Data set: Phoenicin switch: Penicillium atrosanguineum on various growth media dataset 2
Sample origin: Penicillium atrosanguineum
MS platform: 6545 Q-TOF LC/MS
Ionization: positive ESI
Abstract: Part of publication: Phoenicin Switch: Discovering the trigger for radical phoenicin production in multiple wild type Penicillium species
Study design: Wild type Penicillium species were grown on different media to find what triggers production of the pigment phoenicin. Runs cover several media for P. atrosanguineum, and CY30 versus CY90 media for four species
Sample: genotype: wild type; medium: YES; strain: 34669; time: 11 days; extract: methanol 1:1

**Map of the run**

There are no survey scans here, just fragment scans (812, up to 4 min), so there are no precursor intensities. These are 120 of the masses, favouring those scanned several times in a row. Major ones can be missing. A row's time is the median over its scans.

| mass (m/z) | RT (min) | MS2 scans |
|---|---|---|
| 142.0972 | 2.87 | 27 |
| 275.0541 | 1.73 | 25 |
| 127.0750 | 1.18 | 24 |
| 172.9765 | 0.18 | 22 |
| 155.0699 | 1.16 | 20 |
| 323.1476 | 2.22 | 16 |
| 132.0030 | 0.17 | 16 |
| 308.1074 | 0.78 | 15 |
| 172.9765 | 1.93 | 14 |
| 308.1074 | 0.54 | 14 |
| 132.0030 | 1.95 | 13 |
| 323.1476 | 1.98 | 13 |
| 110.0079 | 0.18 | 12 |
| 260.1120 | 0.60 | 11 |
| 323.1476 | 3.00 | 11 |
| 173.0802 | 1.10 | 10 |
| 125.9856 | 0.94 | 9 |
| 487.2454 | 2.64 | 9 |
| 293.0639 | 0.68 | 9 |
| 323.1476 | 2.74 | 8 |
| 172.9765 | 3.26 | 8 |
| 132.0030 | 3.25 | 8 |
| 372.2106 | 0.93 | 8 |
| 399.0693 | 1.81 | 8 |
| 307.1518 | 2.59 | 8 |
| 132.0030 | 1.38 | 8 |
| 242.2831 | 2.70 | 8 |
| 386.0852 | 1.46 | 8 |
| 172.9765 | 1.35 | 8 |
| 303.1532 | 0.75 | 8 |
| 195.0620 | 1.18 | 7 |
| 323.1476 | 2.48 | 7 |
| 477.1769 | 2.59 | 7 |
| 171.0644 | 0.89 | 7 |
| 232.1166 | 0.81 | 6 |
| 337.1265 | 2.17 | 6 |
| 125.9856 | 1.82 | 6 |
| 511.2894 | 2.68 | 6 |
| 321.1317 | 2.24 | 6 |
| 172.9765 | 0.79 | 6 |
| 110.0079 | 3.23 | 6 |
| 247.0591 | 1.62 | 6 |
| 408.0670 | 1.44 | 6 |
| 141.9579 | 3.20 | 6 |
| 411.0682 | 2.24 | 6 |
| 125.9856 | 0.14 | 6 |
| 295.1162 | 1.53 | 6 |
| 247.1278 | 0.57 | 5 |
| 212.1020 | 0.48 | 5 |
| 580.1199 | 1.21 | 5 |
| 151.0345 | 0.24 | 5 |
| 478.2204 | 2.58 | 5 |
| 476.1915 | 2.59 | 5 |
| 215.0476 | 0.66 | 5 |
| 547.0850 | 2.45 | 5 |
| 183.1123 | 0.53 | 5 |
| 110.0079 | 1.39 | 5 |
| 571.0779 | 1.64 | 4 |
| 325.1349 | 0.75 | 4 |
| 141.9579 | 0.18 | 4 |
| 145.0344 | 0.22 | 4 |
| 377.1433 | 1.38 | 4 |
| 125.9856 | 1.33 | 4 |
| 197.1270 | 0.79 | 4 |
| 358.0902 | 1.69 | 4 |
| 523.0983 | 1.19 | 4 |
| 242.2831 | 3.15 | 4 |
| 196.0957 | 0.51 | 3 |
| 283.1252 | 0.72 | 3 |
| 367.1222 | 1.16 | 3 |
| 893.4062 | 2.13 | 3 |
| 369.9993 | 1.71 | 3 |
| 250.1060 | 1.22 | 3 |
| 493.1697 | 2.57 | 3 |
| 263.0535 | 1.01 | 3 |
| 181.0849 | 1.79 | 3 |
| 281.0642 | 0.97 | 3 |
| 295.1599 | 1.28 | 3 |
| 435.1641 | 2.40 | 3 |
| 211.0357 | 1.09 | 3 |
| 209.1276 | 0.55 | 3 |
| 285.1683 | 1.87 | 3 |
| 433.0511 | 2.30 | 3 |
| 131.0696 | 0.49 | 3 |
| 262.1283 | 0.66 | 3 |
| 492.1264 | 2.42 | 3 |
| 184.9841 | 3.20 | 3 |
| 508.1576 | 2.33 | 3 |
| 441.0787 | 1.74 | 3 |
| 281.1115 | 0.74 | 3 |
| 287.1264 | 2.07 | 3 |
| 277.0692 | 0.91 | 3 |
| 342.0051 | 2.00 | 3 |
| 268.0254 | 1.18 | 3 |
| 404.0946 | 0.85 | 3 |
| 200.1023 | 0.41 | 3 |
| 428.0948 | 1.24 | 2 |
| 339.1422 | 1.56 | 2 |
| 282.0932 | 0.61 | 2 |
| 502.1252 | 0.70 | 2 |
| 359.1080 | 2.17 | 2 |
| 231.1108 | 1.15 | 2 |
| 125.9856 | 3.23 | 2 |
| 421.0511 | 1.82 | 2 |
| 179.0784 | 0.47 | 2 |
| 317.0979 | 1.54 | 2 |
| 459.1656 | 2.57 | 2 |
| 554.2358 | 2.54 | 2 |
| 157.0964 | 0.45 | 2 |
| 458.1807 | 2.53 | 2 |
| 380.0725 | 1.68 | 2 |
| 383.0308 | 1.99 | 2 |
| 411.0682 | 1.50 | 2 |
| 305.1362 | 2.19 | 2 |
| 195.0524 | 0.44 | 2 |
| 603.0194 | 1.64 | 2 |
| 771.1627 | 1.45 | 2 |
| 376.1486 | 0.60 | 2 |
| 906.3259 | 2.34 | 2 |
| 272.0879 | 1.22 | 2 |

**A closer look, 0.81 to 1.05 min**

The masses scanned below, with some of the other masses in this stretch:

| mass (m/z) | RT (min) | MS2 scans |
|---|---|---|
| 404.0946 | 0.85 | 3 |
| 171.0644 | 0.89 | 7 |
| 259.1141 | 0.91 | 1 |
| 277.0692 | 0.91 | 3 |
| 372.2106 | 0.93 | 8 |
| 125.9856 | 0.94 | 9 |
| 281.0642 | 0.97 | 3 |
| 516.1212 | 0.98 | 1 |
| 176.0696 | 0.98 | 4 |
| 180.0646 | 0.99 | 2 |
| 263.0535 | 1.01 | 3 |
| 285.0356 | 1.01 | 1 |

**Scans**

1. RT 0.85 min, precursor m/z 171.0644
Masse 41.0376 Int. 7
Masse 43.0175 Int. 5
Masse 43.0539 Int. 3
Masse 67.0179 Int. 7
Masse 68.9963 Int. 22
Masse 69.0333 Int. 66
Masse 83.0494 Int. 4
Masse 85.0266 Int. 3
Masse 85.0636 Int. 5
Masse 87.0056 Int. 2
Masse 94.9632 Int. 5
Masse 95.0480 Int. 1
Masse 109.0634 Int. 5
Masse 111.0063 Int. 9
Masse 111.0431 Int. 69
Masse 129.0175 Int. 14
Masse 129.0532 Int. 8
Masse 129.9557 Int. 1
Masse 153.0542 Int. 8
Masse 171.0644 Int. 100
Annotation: Likely formula C8H10O4 ([M+H]+, ion C8H11O4+).
Candidates for C8H10O4 [M+H]+, with the chance of each: 0.06 [(1E,3E)-4-acetyloxybuta-1,3-dienyl] acetate, CC(=O)OC=CC=COC(C)=O; 0.05 4-acetyloxybut-2-ynyl acetate, CC(=O)OCC#CCOC(C)=O; 0.04 (5-methyl-2-methylidene-1,3-dioxol-4-yl)methyl acetate, C=C1OC(C)=C(COC(C)=O)O1; 0.04 (5-methylidene-2-oxooxan-4-yl) acetate, C=C1COC(=O)CC1OC(C)=O; 0.81 something else

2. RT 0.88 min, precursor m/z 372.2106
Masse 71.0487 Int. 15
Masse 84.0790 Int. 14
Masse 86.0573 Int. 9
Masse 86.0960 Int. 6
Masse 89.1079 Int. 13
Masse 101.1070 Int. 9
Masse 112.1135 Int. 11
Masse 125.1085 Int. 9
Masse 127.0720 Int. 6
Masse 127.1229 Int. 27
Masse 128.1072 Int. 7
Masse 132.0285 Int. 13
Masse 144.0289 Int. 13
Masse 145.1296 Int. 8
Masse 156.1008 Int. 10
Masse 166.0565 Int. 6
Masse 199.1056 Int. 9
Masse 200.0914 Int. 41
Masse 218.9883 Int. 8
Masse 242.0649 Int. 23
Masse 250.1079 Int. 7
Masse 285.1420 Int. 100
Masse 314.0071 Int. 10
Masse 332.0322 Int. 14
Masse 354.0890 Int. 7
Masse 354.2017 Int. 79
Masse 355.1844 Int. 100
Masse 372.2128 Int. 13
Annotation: Mass differences fit NH3 to 355.1844, H2O to 354.2017. Likely formula C17H29N3O6 ([M+H]+, ion C17H30N3O6+). Class: Carboxylic acids and derivatives.

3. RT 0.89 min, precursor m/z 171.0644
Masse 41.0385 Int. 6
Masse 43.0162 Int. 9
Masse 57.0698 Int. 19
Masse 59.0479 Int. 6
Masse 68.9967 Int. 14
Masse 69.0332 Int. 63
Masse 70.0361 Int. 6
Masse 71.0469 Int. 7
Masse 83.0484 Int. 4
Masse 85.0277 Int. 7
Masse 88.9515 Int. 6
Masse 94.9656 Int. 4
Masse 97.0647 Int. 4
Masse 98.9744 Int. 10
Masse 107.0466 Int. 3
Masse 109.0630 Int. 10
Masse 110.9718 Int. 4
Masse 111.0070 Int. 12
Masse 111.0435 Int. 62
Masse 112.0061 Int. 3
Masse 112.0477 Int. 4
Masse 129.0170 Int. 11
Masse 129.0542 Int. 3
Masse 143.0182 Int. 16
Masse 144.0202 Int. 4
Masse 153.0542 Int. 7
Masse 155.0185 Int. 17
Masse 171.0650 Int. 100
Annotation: Likely formula C8H10O4 ([M+H]+, ion C8H11O4+).
Candidates for C8H10O4 [M+H]+, with the chance of each: 0.06 3-acetyl-6-methyloxane-2,4-dione, CC(=O)C1C(=O)CC(C)OC1=O; 0.94 something else

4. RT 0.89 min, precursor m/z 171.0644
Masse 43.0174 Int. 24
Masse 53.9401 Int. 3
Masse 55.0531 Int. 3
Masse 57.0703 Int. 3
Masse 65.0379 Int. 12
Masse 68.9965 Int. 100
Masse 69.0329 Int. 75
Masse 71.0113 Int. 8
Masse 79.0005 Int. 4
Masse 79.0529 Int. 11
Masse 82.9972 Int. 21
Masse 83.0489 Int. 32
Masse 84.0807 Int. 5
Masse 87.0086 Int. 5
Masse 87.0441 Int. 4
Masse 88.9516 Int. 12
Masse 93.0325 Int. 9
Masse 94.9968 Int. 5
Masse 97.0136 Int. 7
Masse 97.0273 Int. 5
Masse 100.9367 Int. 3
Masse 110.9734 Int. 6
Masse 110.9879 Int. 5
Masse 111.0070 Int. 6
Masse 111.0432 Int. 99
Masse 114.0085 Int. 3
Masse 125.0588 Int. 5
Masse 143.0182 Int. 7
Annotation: Mass differences fit C2H4O2 to 111.0432. Likely formula C8H10O4 ([M+H]+, ion C8H11O4+).
Candidates for C8H10O4 [M+H]+, with the chance of each: 0.06 [(1E,3E)-4-acetyloxybuta-1,3-dienyl] acetate, CC(=O)OC=CC=COC(C)=O; 0.05 4-acetyloxybut-2-ynyl acetate, CC(=O)OCC#CCOC(C)=O; 0.04 (5-methyl-2-methylidene-1,3-dioxol-4-yl)methyl acetate, C=C1OC(C)=C(COC(C)=O)O1; 0.04 (5-methylidene-2-oxooxan-4-yl) acetate, C=C1COC(=O)CC1OC(C)=O; 0.81 something else

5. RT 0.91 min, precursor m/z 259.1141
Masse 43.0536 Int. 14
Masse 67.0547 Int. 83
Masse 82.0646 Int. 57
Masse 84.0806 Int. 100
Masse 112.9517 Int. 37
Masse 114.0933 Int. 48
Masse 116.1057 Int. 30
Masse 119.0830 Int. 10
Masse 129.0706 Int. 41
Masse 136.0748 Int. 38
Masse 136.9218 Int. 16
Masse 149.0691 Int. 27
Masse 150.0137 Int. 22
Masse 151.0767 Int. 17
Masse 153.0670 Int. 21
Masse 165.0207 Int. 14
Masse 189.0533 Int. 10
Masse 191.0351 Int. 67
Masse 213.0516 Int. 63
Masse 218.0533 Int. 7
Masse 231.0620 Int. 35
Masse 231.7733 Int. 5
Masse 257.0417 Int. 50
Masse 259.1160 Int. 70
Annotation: Small ions: 84.0806 C5H10N+, 67.0547 C5H7+, 43.0536 C3H7+. Commonly read as 84.0806 (lysine or pipecolate immonium), though other structures fit.

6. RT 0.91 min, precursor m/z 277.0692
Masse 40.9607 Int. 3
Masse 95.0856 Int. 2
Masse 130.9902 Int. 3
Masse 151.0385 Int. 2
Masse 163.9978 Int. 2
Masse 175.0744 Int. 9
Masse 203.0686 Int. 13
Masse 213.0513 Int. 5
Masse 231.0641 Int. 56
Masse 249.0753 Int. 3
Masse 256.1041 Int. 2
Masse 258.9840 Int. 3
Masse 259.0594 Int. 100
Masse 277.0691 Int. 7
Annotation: Likely formula C14H12O6 ([M+H]+, ion C14H13O6+).

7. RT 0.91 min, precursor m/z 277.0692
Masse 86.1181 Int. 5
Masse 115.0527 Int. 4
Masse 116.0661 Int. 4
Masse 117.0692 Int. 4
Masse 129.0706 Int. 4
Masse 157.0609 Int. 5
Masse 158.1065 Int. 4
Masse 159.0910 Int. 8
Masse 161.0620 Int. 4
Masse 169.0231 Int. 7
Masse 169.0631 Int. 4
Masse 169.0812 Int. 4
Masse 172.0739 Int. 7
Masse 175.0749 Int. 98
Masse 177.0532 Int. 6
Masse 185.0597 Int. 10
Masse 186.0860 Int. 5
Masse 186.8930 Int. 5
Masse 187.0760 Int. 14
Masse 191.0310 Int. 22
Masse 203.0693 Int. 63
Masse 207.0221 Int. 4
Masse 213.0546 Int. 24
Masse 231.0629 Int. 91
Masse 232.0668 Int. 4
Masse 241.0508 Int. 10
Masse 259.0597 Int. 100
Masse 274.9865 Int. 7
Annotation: Mass differences fit H2O to 259.0597, CH2O2 to 231.0629, CH2O2 + H2O to 213.0546, C2H2O3 to 203.0693. Likely formula C14H12O6 ([M+H]+, ion C14H13O6+). A better scan would help confirm this.

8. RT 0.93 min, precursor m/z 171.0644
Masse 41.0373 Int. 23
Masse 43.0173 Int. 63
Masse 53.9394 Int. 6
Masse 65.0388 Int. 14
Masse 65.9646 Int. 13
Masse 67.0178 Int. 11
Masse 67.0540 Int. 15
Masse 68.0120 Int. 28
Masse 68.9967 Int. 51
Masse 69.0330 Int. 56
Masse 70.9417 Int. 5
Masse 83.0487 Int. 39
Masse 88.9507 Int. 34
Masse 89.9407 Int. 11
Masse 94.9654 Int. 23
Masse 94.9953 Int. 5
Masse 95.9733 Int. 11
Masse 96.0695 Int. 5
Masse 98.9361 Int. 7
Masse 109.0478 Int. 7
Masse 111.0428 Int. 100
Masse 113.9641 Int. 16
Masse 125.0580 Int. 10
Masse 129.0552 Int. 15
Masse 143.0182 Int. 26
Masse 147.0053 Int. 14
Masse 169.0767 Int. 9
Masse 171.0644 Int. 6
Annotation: Likely formula C8H10O4 ([M+H]+, ion C8H11O4+).
Candidates for C8H10O4 [M+H]+, with the chance of each: 0.10 CC(=O)OC1=C(C)OC(C)C1=O; 0.05 (6-methyl-5-oxo-2H-pyran-2-yl) acetate, CC(=O)OC1C=CC(=O)C(C)O1; 0.05 [(1E,3E)-4-acetyloxybuta-1,3-dienyl] acetate, CC(=O)OC=CC=COC(C)=O; 0.80 something else

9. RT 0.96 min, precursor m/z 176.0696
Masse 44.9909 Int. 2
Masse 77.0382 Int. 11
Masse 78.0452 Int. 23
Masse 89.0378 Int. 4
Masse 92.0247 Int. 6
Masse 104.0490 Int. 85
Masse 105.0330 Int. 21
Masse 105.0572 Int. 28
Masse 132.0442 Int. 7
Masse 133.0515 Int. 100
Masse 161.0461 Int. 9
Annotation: Likely formula C10H9NO2 ([M+H]+, ion C10H10NO2+).

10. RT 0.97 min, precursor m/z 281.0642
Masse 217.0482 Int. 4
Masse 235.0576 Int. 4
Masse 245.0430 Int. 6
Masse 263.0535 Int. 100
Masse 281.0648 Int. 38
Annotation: Likely formula C13H12O7 ([M+H]+, ion C13H13O7+).

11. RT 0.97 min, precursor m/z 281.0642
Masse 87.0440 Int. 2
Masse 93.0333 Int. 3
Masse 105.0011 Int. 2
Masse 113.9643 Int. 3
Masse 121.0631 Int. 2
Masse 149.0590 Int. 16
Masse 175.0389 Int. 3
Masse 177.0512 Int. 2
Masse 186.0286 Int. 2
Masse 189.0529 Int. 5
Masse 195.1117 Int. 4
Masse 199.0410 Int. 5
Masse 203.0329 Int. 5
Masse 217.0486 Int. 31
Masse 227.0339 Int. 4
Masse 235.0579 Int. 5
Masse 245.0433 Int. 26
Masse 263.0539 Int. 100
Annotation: Likely formula C13H12O7 ([M+H]+, ion C13H13O7+).

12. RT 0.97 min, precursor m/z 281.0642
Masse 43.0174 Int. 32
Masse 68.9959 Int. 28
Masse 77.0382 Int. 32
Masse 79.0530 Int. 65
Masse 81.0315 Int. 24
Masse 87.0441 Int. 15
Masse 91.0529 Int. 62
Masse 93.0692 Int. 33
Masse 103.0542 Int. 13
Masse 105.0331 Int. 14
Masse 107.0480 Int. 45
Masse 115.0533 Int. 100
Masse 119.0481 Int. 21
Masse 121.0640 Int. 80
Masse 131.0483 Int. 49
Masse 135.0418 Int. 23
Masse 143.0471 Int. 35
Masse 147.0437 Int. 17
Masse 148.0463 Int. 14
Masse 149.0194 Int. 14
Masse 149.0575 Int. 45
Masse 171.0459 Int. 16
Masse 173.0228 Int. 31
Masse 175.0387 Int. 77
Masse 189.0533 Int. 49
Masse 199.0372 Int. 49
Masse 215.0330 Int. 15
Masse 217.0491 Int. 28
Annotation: Mass differences fit CH2O2 + H2O to 217.0491, C6H8O6 to 105.0331. Likely formula C13H12O7 ([M+H]+, ion C13H13O7+).

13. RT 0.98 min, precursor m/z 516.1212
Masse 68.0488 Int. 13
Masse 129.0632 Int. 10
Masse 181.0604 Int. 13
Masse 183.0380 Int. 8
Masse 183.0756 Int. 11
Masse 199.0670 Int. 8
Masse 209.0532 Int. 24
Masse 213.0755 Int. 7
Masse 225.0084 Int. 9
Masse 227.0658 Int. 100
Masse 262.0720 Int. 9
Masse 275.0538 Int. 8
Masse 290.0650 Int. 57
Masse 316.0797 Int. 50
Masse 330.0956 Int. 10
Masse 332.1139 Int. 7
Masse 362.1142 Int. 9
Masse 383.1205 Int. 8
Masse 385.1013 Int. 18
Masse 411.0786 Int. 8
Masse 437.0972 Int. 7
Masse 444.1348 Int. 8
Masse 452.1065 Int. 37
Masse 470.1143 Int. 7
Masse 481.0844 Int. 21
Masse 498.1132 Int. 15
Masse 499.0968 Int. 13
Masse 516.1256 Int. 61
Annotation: Mass differences fit NH3 to 499.0968, H2O to 498.1132, H2O + NH3 to 481.0844, CH2O2 + H2O to 452.1065. Ranked ion formulas (unconfirmed): C27H22N3O6S+, score 0.44; C23H22N3O11+, score 0.30; C28H23NO7P+, score 0.10.

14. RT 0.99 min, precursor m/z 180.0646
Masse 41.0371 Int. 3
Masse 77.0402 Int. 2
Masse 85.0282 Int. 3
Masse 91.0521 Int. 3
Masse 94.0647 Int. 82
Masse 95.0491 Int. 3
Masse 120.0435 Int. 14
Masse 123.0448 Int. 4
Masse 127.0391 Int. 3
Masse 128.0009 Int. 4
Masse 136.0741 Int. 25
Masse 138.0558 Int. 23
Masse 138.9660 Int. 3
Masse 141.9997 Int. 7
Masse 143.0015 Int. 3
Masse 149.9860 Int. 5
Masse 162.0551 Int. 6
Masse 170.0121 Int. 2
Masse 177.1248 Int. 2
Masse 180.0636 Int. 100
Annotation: Tentative: 4-Acetamidobenzoic acid (C9H9NO3, [M+H]+), N(C(C)=O)c1ccc(C(=O)O)cc1, or a close isomer.

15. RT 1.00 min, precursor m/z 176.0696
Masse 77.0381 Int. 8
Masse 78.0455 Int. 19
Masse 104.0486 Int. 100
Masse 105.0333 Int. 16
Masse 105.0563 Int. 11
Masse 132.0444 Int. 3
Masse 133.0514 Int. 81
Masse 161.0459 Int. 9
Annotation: Likely formula C10H9NO2 ([M+H]+, ion C10H10NO2+).

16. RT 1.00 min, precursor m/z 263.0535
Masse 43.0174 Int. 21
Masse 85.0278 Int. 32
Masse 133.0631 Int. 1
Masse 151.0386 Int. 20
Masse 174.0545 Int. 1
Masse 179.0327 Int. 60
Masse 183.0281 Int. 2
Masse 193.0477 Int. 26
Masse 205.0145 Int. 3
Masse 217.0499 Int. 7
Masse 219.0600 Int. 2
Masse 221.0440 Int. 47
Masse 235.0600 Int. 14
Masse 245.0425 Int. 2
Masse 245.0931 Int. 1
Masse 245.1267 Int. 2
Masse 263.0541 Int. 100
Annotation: Likely formula C13H10O6 ([M+H]+, ion C13H11O6+).
Candidates for C13H10O6 [M+H]+, with the chance of each: 0.34 CC1=CC(=O)C(=Cc2c(O)cc(C)oc2=O)C(=O)O1; 0.06 Erubescenschromone A, CC1=CC(=O)C2(COc3cc(O)c(O)cc3C2=O)O1; 0.60 something else

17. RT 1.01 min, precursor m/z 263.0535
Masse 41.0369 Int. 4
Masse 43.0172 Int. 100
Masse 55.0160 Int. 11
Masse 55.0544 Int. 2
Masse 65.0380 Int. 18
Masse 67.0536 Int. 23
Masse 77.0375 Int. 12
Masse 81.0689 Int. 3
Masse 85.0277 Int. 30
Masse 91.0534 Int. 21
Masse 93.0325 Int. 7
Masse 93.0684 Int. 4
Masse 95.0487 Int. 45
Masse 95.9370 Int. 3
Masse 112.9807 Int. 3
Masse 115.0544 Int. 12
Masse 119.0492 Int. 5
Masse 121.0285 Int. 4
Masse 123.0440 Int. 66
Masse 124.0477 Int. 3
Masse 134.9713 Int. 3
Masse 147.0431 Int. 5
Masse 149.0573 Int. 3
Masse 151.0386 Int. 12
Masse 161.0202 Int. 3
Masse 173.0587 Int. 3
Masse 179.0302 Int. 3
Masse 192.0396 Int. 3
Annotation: Best ion formula, uncertain: C13H11O6+.
Candidates for C13H10O6 [M+H]+, with the chance of each: 0.30 CC1=CC(=O)C(=Cc2c(O)cc(C)oc2=O)C(=O)O1; 0.70 something else

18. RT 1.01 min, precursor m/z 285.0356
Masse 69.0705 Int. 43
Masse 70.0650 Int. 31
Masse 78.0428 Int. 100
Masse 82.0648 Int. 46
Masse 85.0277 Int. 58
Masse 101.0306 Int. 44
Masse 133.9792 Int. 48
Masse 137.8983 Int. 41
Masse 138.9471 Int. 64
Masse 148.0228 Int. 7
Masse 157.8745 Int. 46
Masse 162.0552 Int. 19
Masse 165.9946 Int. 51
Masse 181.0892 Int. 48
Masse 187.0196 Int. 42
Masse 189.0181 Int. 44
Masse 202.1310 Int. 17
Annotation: Appears at about the same time as scan 16, and the two masses fit one molecule, C13H10O6, as [M+H]+ there and [M+Na]+ here. From this scan alone: Small ions: 70.0650 C4H8N+, 69.0705 C5H9+. Commonly read as 70.0650 (proline immonium), though other structures fit.

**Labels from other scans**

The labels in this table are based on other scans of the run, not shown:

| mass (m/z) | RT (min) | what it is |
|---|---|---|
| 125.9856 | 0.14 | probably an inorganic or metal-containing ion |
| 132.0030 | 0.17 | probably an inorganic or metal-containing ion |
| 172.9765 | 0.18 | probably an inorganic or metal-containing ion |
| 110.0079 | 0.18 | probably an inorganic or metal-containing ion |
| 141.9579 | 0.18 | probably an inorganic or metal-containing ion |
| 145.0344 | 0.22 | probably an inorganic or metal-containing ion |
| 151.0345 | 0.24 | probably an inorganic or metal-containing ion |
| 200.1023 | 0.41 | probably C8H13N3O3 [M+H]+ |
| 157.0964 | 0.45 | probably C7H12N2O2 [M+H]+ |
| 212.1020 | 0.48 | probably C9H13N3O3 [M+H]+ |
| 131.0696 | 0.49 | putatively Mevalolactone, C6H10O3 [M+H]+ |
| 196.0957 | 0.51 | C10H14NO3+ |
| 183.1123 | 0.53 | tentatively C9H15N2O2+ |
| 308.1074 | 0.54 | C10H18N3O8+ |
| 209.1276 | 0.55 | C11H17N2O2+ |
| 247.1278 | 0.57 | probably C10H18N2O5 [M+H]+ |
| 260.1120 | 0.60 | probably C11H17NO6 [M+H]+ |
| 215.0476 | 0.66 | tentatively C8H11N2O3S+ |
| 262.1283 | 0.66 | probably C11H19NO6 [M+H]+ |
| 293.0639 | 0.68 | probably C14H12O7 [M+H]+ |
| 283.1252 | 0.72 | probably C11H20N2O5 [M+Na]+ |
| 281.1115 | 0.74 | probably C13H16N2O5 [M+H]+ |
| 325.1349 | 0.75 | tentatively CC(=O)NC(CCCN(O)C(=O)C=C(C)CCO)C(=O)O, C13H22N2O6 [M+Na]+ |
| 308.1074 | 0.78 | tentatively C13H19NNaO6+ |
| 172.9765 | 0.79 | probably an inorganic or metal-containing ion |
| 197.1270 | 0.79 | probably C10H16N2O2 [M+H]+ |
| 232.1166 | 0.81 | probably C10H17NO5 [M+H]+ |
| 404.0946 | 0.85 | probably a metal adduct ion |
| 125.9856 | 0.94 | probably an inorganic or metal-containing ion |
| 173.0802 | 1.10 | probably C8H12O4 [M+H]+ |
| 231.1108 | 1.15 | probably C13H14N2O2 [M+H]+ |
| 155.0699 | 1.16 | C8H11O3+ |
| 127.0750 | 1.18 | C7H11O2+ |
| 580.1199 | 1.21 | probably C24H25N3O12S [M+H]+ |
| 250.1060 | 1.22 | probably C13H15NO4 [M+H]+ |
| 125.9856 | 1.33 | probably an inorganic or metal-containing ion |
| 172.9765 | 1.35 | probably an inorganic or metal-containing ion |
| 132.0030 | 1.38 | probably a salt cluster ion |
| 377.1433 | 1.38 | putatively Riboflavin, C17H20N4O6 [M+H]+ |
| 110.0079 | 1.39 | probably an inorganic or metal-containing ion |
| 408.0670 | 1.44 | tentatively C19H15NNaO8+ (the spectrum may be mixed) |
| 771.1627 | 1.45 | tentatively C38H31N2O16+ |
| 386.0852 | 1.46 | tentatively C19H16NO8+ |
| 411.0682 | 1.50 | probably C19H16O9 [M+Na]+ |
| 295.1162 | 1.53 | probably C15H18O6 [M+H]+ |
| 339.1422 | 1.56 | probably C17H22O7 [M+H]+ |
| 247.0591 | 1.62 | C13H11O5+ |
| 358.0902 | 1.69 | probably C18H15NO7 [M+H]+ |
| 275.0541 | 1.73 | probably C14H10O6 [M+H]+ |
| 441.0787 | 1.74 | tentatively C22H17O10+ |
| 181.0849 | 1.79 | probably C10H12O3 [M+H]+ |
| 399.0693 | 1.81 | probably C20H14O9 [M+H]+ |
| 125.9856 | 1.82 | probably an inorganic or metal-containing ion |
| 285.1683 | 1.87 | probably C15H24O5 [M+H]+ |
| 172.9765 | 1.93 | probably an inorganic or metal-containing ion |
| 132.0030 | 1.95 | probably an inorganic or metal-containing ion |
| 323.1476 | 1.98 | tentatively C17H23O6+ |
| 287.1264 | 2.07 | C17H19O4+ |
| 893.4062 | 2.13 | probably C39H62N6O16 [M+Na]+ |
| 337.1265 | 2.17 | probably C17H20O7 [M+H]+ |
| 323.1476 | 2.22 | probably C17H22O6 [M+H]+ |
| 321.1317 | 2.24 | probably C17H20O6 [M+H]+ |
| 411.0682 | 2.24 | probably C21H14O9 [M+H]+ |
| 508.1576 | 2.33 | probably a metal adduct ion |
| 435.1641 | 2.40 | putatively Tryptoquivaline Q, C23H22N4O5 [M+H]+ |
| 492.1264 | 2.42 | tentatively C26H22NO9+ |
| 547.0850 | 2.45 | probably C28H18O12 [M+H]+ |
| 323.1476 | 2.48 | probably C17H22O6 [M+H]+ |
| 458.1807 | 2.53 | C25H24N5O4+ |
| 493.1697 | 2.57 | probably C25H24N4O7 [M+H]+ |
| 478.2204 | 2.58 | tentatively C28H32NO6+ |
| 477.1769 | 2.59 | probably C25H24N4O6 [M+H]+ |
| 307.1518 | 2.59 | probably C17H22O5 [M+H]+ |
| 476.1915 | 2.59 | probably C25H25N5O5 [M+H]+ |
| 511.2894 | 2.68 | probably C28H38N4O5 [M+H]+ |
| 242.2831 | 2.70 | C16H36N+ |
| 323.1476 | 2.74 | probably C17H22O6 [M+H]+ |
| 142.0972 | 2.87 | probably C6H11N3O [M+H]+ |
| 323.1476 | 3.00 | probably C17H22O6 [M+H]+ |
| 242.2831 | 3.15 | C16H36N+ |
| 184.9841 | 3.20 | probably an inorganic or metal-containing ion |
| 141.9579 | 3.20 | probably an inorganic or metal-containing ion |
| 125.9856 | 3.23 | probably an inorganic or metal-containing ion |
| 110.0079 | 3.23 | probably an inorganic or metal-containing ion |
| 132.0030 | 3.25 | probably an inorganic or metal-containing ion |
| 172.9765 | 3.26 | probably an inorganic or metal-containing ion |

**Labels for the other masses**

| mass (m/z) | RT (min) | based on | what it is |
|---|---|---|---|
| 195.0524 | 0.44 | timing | probably [M+K]+ of the molecule that gives 157.0964 (C7H12N2O2) |
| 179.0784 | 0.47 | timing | probably [M+Na]+ of the molecule that gives 157.0964 (C7H12N2O2) |
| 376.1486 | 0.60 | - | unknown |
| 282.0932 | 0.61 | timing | probably [M+Na]+ of the molecule that gives 260.1120 (C11H17NO6) |
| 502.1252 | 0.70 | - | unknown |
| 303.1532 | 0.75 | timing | probably [M+H]+ of the molecule that gives 325.1349 (tentatively CC(=O)NC(CCCN(O)C(=O)C=C(C)CCO)C(=O)O) |
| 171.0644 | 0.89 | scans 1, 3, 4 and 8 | probably C8H10O4 [M+H]+ |
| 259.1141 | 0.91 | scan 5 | unknown |
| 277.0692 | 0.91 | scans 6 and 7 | probably C14H12O6 [M+H]+ |
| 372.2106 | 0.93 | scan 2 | probably C17H29N3O6 [M+H]+ |
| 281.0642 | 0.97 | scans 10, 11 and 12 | probably C13H12O7 [M+H]+ |
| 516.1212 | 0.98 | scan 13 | unknown |
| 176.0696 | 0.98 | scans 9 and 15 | probably C10H9NO2 [M+H]+ |
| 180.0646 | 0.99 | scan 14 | tentatively 4-Acetamidobenzoic acid or an isomer, C9H9NO3 [M+H]+ |
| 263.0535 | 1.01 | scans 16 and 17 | probably C13H10O6 [M+H]+ |
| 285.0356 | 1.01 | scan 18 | unknown |
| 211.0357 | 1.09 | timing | probably [M+K]+ of the molecule that gives 173.0802 (C8H12O4) |
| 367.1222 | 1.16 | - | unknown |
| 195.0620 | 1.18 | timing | probably [M+Na]+ of the molecule that gives 173.0802 (C8H12O4) |
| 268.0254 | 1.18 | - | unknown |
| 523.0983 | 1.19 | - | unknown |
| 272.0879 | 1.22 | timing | probably [M+Na]+ of the molecule that gives 250.1060 (C13H15NO4) |
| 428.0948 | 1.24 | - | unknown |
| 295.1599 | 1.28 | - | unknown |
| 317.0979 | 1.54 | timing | probably [M+Na]+ of the molecule that gives 295.1162 (C15H18O6) |
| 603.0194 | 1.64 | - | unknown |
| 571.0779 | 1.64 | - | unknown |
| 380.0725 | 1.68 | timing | probably [M+Na]+ of the molecule that gives 358.0902 (C18H15NO7) |
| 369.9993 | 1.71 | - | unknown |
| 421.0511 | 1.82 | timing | probably [M+Na]+ of the molecule that gives 399.0693 (C20H14O9) |
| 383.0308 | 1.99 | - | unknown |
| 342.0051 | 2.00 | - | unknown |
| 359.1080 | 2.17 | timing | probably [M+Na]+ of the molecule that gives 337.1265 (C17H20O7) |
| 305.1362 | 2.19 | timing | probably [M+H-H2O]+ of the molecule that gives 323.1476 (C17H22O6) |
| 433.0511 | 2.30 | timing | probably [M+Na]+ of the molecule that gives 411.0682 (C21H14O9) |
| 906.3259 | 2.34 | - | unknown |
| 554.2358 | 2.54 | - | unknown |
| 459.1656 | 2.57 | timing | probably [M+H-H2O]+ of the molecule that gives 477.1769 (C25H24N4O6) |
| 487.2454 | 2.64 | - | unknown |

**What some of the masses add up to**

- At 0.45 min, 3 masses probably come from one molecule, C7H12N2O2: 157.0964 [M+H]+, 179.0784 [M+Na]+ and 195.0524 [M+K]+.
- At 0.60 min, 2 masses probably come from one molecule, C11H17NO6: 260.1120 [M+H]+ and 282.0932 [M+Na]+.
- At 0.75 min, 2 masses probably come from one molecule, tentatively CC(=O)NC(CCCN(O)C(=O)C=C(C)CCO)C(=O)O (C13H22N2O6): 325.1349 [M+Na]+ and 303.1532 [M+H]+.
- At 1.10 min, 3 masses probably come from one molecule, C8H12O4: 173.0802 [M+H]+, 195.0620 [M+Na]+ and 211.0357 [M+K]+.
- At 1.22 min, 2 masses probably come from one molecule, C13H15NO4: 250.1060 [M+H]+ and 272.0879 [M+Na]+.
- At 1.53 min, 2 masses probably come from one molecule, C15H18O6: 295.1162 [M+H]+ and 317.0979 [M+Na]+.
- At 1.69 min, 2 masses probably come from one molecule, C18H15NO7: 358.0902 [M+H]+ and 380.0725 [M+Na]+.
- At 1.81 min, 2 masses probably come from one molecule, C20H14O9: 399.0693 [M+H]+ and 421.0511 [M+Na]+.
- At 2.17 min, 2 masses probably come from one molecule, C17H20O7: 337.1265 [M+H]+ and 359.1080 [M+Na]+.
- At 2.22 min, 2 masses probably come from one molecule, C17H22O6: 323.1476 [M+H]+ and 305.1362 [M+H-H2O]+.
- At 2.24 min, 2 masses probably come from one molecule, C21H14O9: 411.0682 [M+H]+ and 433.0511 [M+Na]+.
- At 2.59 min, 2 masses probably come from one molecule, C25H24N4O6: 477.1769 [M+H]+ and 459.1656 [M+H-H2O]+.